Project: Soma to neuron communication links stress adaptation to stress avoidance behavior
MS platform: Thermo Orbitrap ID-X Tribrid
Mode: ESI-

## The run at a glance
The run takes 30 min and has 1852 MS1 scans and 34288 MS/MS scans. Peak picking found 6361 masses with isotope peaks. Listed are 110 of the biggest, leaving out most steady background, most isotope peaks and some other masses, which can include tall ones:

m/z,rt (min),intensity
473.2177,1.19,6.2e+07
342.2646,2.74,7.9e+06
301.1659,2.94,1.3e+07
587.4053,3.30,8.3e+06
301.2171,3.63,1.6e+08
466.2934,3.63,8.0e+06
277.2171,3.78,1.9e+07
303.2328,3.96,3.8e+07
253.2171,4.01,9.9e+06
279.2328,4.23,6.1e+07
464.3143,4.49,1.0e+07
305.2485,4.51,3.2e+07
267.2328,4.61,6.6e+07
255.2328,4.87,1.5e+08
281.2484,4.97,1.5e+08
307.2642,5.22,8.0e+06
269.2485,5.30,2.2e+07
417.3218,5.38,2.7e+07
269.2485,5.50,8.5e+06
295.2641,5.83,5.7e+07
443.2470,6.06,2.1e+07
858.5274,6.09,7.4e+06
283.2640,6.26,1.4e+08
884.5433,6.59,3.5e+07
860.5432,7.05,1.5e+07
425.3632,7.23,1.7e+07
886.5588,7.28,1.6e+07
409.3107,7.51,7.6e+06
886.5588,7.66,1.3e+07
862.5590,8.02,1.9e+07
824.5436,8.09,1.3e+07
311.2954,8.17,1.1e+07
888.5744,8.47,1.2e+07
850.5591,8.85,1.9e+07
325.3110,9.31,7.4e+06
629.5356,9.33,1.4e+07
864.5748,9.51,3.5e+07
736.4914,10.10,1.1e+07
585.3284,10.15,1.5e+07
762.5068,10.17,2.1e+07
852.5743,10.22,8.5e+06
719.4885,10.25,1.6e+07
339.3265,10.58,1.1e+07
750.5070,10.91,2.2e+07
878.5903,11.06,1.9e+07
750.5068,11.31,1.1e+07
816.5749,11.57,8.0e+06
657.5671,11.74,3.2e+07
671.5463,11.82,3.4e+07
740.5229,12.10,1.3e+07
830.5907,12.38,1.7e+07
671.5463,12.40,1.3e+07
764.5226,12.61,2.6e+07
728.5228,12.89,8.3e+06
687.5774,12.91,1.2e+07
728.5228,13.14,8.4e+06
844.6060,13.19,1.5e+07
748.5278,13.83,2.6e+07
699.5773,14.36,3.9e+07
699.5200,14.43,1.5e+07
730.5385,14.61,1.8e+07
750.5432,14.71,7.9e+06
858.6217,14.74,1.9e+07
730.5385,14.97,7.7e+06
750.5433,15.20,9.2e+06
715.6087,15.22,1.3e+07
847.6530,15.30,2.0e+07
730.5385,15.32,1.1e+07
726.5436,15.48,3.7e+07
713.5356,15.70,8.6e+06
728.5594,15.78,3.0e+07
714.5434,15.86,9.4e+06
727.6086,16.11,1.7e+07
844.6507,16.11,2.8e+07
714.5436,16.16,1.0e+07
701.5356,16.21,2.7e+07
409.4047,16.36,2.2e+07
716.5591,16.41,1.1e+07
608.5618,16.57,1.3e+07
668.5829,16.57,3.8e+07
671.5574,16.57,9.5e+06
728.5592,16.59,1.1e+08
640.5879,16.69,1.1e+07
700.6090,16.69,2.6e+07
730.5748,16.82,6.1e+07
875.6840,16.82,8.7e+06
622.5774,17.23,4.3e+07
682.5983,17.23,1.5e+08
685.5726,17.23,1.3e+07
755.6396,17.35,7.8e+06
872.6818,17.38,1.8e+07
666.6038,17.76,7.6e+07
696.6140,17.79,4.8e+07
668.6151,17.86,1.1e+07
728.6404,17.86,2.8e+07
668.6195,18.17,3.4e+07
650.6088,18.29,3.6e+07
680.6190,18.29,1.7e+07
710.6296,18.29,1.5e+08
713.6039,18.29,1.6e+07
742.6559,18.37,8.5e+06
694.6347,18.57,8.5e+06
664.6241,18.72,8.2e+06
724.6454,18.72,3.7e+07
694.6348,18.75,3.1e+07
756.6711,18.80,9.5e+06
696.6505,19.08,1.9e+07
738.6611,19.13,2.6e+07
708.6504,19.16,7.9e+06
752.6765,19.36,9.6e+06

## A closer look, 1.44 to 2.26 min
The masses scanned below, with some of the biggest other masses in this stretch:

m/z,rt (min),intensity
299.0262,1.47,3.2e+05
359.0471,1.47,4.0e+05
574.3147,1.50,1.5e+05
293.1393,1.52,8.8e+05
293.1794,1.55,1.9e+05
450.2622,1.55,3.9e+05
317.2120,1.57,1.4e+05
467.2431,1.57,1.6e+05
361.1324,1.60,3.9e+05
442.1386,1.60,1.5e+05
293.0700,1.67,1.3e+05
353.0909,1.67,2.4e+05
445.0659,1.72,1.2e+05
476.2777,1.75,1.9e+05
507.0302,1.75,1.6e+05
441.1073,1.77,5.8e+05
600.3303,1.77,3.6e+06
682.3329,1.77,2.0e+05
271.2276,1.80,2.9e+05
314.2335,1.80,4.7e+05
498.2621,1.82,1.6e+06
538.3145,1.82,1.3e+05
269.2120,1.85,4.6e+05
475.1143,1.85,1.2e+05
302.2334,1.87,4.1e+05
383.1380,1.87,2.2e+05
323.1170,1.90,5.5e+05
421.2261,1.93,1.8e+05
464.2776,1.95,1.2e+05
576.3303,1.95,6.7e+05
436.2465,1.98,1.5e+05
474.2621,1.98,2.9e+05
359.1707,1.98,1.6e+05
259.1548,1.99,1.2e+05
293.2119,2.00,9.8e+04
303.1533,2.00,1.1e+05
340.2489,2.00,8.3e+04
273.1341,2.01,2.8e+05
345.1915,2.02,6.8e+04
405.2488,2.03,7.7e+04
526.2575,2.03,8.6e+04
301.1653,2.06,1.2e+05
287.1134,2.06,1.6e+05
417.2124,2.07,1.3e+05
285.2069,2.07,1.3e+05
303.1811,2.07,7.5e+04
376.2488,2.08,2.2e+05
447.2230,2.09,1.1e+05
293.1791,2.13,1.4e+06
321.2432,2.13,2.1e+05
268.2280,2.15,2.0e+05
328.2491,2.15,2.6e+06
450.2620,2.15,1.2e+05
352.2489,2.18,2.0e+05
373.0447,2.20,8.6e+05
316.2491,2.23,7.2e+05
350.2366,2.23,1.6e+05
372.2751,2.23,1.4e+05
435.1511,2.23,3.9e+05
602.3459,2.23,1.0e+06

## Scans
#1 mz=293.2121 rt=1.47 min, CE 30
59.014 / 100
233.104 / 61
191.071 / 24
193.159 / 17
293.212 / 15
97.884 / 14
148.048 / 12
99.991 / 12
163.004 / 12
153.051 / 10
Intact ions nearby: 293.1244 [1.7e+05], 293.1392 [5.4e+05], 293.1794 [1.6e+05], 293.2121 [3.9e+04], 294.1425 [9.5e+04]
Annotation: Best ion formula, uncertain: C18H29O3-. This scan alone may not settle the call. The spectrum may be mixed.

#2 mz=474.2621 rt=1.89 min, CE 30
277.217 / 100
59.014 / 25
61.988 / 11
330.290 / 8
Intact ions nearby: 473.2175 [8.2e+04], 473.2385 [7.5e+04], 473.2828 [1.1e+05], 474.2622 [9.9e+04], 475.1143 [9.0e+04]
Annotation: Composition C23H41NO7P-; not identified further.
Annotated peaks: 59.014 C2H3O2-; 277.217 C18H29O2-

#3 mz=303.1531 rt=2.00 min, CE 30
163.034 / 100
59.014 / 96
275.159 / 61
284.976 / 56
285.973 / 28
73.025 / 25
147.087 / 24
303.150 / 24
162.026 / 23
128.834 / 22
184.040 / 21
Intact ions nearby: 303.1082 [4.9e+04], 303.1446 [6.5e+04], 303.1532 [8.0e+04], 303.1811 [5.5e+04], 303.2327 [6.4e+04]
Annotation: Neutral losses: CO to 275.159. The spectrum may be mixed.

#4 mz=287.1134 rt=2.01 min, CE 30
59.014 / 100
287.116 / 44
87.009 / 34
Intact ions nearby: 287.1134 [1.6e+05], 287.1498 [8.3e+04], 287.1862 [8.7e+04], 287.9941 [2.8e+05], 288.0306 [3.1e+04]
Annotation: Composition C13H19O7-; not identified further.
Annotated peaks: 59.014 C2H3O2-; 87.009 C3H3O3-; 287.116 C13H19O7- (precursor)

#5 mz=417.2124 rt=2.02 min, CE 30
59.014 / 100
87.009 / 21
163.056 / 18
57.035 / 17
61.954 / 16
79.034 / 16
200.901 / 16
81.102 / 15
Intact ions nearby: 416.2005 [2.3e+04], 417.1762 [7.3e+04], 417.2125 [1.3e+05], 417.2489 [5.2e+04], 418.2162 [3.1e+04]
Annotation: Composition C20H33O9-; not identified further.
Annotated peaks: 57.035 C3H5O-; 59.014 C2H3O2-; 87.009 C3H3O3-; 163.056 C13H7-

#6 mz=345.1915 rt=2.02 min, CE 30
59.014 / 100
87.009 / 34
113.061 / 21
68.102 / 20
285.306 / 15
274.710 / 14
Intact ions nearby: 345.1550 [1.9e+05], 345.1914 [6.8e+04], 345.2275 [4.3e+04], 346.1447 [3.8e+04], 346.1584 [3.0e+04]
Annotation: Composition C17H29O7-; not identified further.
Annotated peaks: 59.014 C2H3O2-; 87.009 C3H3O3-; 113.061 C6H9O2-

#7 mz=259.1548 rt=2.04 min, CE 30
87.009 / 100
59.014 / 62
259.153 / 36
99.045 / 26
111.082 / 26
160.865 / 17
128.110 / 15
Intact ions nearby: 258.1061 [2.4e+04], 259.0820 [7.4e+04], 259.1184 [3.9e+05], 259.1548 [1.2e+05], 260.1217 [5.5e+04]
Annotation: Composition C13H23O5-; not identified further.
Annotated peaks: 59.014 C2H3O2-; 87.009 C3H3O3-; 99.045 C5H7O2-; 111.082 C7H11O-; 259.153 C13H23O5- (precursor)

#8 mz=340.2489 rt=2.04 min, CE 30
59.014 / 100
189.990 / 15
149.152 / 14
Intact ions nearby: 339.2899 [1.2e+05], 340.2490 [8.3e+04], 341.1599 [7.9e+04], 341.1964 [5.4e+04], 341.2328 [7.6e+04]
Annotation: Best ion formula, uncertain: C19H34NO4-.
Annotated peaks: 59.014 C2H3O2-

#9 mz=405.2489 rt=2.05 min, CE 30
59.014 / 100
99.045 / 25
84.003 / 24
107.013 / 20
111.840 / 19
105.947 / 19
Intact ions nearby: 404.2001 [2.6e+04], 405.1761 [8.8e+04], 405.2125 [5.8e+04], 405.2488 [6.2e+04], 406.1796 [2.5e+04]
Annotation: Composition C20H37O8-; not identified further. This scan alone may not settle the call. The spectrum may be mixed.
Annotated peaks: 59.014 C2H3O2-; 99.045 C5H7O2-

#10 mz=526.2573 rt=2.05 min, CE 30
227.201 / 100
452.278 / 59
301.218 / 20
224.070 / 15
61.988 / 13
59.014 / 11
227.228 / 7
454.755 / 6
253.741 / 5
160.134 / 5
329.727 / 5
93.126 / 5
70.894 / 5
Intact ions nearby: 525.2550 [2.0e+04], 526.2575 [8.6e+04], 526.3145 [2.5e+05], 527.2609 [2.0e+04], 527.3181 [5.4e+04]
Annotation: Unassigned. The spectrum may be mixed.

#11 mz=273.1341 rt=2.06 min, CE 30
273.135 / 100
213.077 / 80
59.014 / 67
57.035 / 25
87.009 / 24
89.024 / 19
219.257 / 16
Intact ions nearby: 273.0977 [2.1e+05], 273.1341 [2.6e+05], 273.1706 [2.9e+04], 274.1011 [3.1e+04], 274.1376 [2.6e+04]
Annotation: Composition C13H21O6-; not identified further.
Annotated peaks: 57.035 C3H5O-; 59.014 C2H3O2-; 87.009 C3H3O3-; 89.024 C3H5O3-; 213.077 C10H13O5- (loss of C3H8O); 273.135 C13H21O6- (precursor)

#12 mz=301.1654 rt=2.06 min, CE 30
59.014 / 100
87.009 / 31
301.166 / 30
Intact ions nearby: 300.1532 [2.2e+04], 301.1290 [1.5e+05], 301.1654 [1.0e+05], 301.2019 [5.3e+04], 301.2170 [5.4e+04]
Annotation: Composition C15H25O6-; not identified further.
Annotated peaks: 59.014 C2H3O2-; 87.009 C3H3O3-; 301.166 C15H25O6- (precursor)

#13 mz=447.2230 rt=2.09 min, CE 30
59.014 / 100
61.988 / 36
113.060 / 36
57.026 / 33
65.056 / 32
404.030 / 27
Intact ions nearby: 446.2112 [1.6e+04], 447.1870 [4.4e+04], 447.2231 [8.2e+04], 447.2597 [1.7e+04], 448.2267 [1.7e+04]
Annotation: Composition C21H35O10-; not identified further.
Annotated peaks: 59.014 C2H3O2-; 113.060 C6H9O2-

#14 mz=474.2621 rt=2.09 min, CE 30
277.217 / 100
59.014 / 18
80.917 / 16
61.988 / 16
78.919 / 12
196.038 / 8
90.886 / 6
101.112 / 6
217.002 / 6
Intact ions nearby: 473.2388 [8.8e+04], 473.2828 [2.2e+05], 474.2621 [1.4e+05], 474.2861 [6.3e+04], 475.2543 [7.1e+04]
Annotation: Composition C23H41NO7P-; not identified further.
Annotated peaks: 59.014 C2H3O2-; 196.038 C5H11NO5P-; 277.217 C18H29O2-

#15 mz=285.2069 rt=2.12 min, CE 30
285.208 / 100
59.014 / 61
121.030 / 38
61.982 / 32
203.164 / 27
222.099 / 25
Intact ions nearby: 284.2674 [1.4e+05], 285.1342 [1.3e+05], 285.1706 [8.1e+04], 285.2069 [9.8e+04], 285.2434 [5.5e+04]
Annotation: Composition C16H29O4-; not identified further.
Annotated peaks: 59.014 C2H3O2-; 121.030 C7H5O2-; 203.164 C11H23O3- (loss of C5H6O); 285.208 C16H29O4- (precursor)

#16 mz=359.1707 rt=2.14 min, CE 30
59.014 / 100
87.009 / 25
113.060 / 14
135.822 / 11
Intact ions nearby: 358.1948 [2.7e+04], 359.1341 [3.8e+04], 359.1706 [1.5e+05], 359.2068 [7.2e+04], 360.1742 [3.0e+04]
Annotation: Composition C17H27O8-; not identified further.
Annotated peaks: 59.014 C2H3O2-; 87.009 C3H3O3-; 113.060 C6H9O2-

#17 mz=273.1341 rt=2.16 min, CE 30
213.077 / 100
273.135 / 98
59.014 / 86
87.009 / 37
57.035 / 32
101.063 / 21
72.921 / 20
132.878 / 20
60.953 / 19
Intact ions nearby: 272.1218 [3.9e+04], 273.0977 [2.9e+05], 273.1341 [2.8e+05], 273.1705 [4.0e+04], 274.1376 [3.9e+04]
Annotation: Composition C13H21O6-; not identified further.
Annotated peaks: 57.035 C3H5O-; 59.014 C2H3O2-; 87.009 C3H3O3-; 213.077 C10H13O5- (loss of C3H8O); 273.135 C13H21O6- (precursor)

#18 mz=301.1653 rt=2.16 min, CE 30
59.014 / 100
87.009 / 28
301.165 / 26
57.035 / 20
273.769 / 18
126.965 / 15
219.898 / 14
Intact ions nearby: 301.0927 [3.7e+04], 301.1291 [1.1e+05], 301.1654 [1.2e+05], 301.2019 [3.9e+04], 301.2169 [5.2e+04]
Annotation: Composition C15H25O6-; not identified further.
Annotated peaks: 57.035 C3H5O-; 59.014 C2H3O2-; 87.009 C3H3O3-; 301.165 C15H25O6- (precursor)

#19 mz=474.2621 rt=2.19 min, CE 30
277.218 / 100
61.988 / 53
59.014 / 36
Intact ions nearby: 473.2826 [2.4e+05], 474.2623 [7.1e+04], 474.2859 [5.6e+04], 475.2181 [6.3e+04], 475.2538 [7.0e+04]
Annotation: Composition C23H41NO7P-; not identified further.
Annotated peaks: 59.014 C2H3O2-; 277.218 C18H29O2-

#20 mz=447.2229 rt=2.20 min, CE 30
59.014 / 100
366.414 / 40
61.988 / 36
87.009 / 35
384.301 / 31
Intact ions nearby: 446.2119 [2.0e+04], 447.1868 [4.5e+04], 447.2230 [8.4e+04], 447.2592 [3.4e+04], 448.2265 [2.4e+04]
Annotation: Composition C21H35O10-; not identified further.
Annotated peaks: 59.014 C2H3O2-; 87.009 C3H3O3-

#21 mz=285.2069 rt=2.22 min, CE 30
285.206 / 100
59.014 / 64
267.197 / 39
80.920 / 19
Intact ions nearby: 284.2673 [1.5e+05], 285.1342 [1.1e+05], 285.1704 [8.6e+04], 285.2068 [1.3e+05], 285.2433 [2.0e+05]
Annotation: Composition C16H29O4-; not identified further.
Annotated peaks: 59.014 C2H3O2-; 267.197 C16H27O3- (loss of H2O); 285.206 C16H29O4- (precursor)

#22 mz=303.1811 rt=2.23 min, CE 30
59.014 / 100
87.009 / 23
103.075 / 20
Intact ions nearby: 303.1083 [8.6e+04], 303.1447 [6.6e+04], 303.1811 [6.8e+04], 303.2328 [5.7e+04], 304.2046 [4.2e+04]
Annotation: Composition C15H27O6-; not identified further.
Annotated peaks: 59.014 C2H3O2-; 87.009 C3H3O3-

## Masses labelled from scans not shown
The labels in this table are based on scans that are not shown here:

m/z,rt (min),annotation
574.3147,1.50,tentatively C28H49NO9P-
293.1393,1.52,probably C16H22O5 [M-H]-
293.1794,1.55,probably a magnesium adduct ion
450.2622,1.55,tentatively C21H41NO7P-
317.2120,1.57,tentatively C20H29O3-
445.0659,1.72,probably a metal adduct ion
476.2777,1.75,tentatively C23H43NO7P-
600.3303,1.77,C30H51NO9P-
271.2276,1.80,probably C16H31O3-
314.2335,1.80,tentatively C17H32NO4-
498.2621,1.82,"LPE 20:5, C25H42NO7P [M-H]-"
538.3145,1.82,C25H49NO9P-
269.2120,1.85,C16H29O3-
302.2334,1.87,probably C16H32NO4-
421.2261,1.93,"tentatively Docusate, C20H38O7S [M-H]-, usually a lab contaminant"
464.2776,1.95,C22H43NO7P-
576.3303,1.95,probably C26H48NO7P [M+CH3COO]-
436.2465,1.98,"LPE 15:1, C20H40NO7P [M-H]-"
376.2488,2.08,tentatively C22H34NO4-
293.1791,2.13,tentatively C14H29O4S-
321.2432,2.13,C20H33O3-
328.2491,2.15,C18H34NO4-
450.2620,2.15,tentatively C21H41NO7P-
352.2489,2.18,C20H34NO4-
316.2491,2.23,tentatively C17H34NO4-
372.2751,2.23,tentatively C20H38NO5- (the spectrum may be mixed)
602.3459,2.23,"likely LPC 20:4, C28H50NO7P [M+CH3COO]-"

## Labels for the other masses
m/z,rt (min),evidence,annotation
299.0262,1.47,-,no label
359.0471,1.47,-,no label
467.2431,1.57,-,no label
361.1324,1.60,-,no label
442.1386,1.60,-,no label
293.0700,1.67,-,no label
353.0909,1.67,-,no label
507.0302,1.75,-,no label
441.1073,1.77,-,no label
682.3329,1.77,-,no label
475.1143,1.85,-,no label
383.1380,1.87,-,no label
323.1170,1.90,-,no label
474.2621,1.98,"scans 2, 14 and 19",C23H41NO7P-
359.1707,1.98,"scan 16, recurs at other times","C17H27O8- (perhaps background, or a peak's tail)"
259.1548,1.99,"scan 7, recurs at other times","C13H23O5- (perhaps background, or a peak's tail)"
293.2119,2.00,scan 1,tentatively C18H29O3- (the spectrum may be mixed)
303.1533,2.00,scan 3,no label
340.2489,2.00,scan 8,tentatively C19H34NO4-
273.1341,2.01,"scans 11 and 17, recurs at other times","C13H21O6- (perhaps background, or a peak's tail)"
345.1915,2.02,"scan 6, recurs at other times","C17H29O7- (perhaps background, or a peak's tail)"
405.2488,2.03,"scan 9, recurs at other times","probably C20H37O8- (the spectrum may be mixed) (perhaps background, or a peak's tail)"
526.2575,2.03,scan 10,no label
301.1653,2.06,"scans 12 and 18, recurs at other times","C15H25O6- (perhaps background, or a peak's tail)"
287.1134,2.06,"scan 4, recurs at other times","C13H19O7- (perhaps background, or a peak's tail)"
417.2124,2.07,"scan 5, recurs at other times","C20H33O9- (perhaps background, or a peak's tail)"
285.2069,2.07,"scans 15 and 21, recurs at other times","C16H29O4- (perhaps background, or a peak's tail)"
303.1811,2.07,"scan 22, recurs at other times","C15H27O6- (perhaps background, or a peak's tail)"
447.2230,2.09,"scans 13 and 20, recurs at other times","C21H35O10- (perhaps background, or a peak's tail)"
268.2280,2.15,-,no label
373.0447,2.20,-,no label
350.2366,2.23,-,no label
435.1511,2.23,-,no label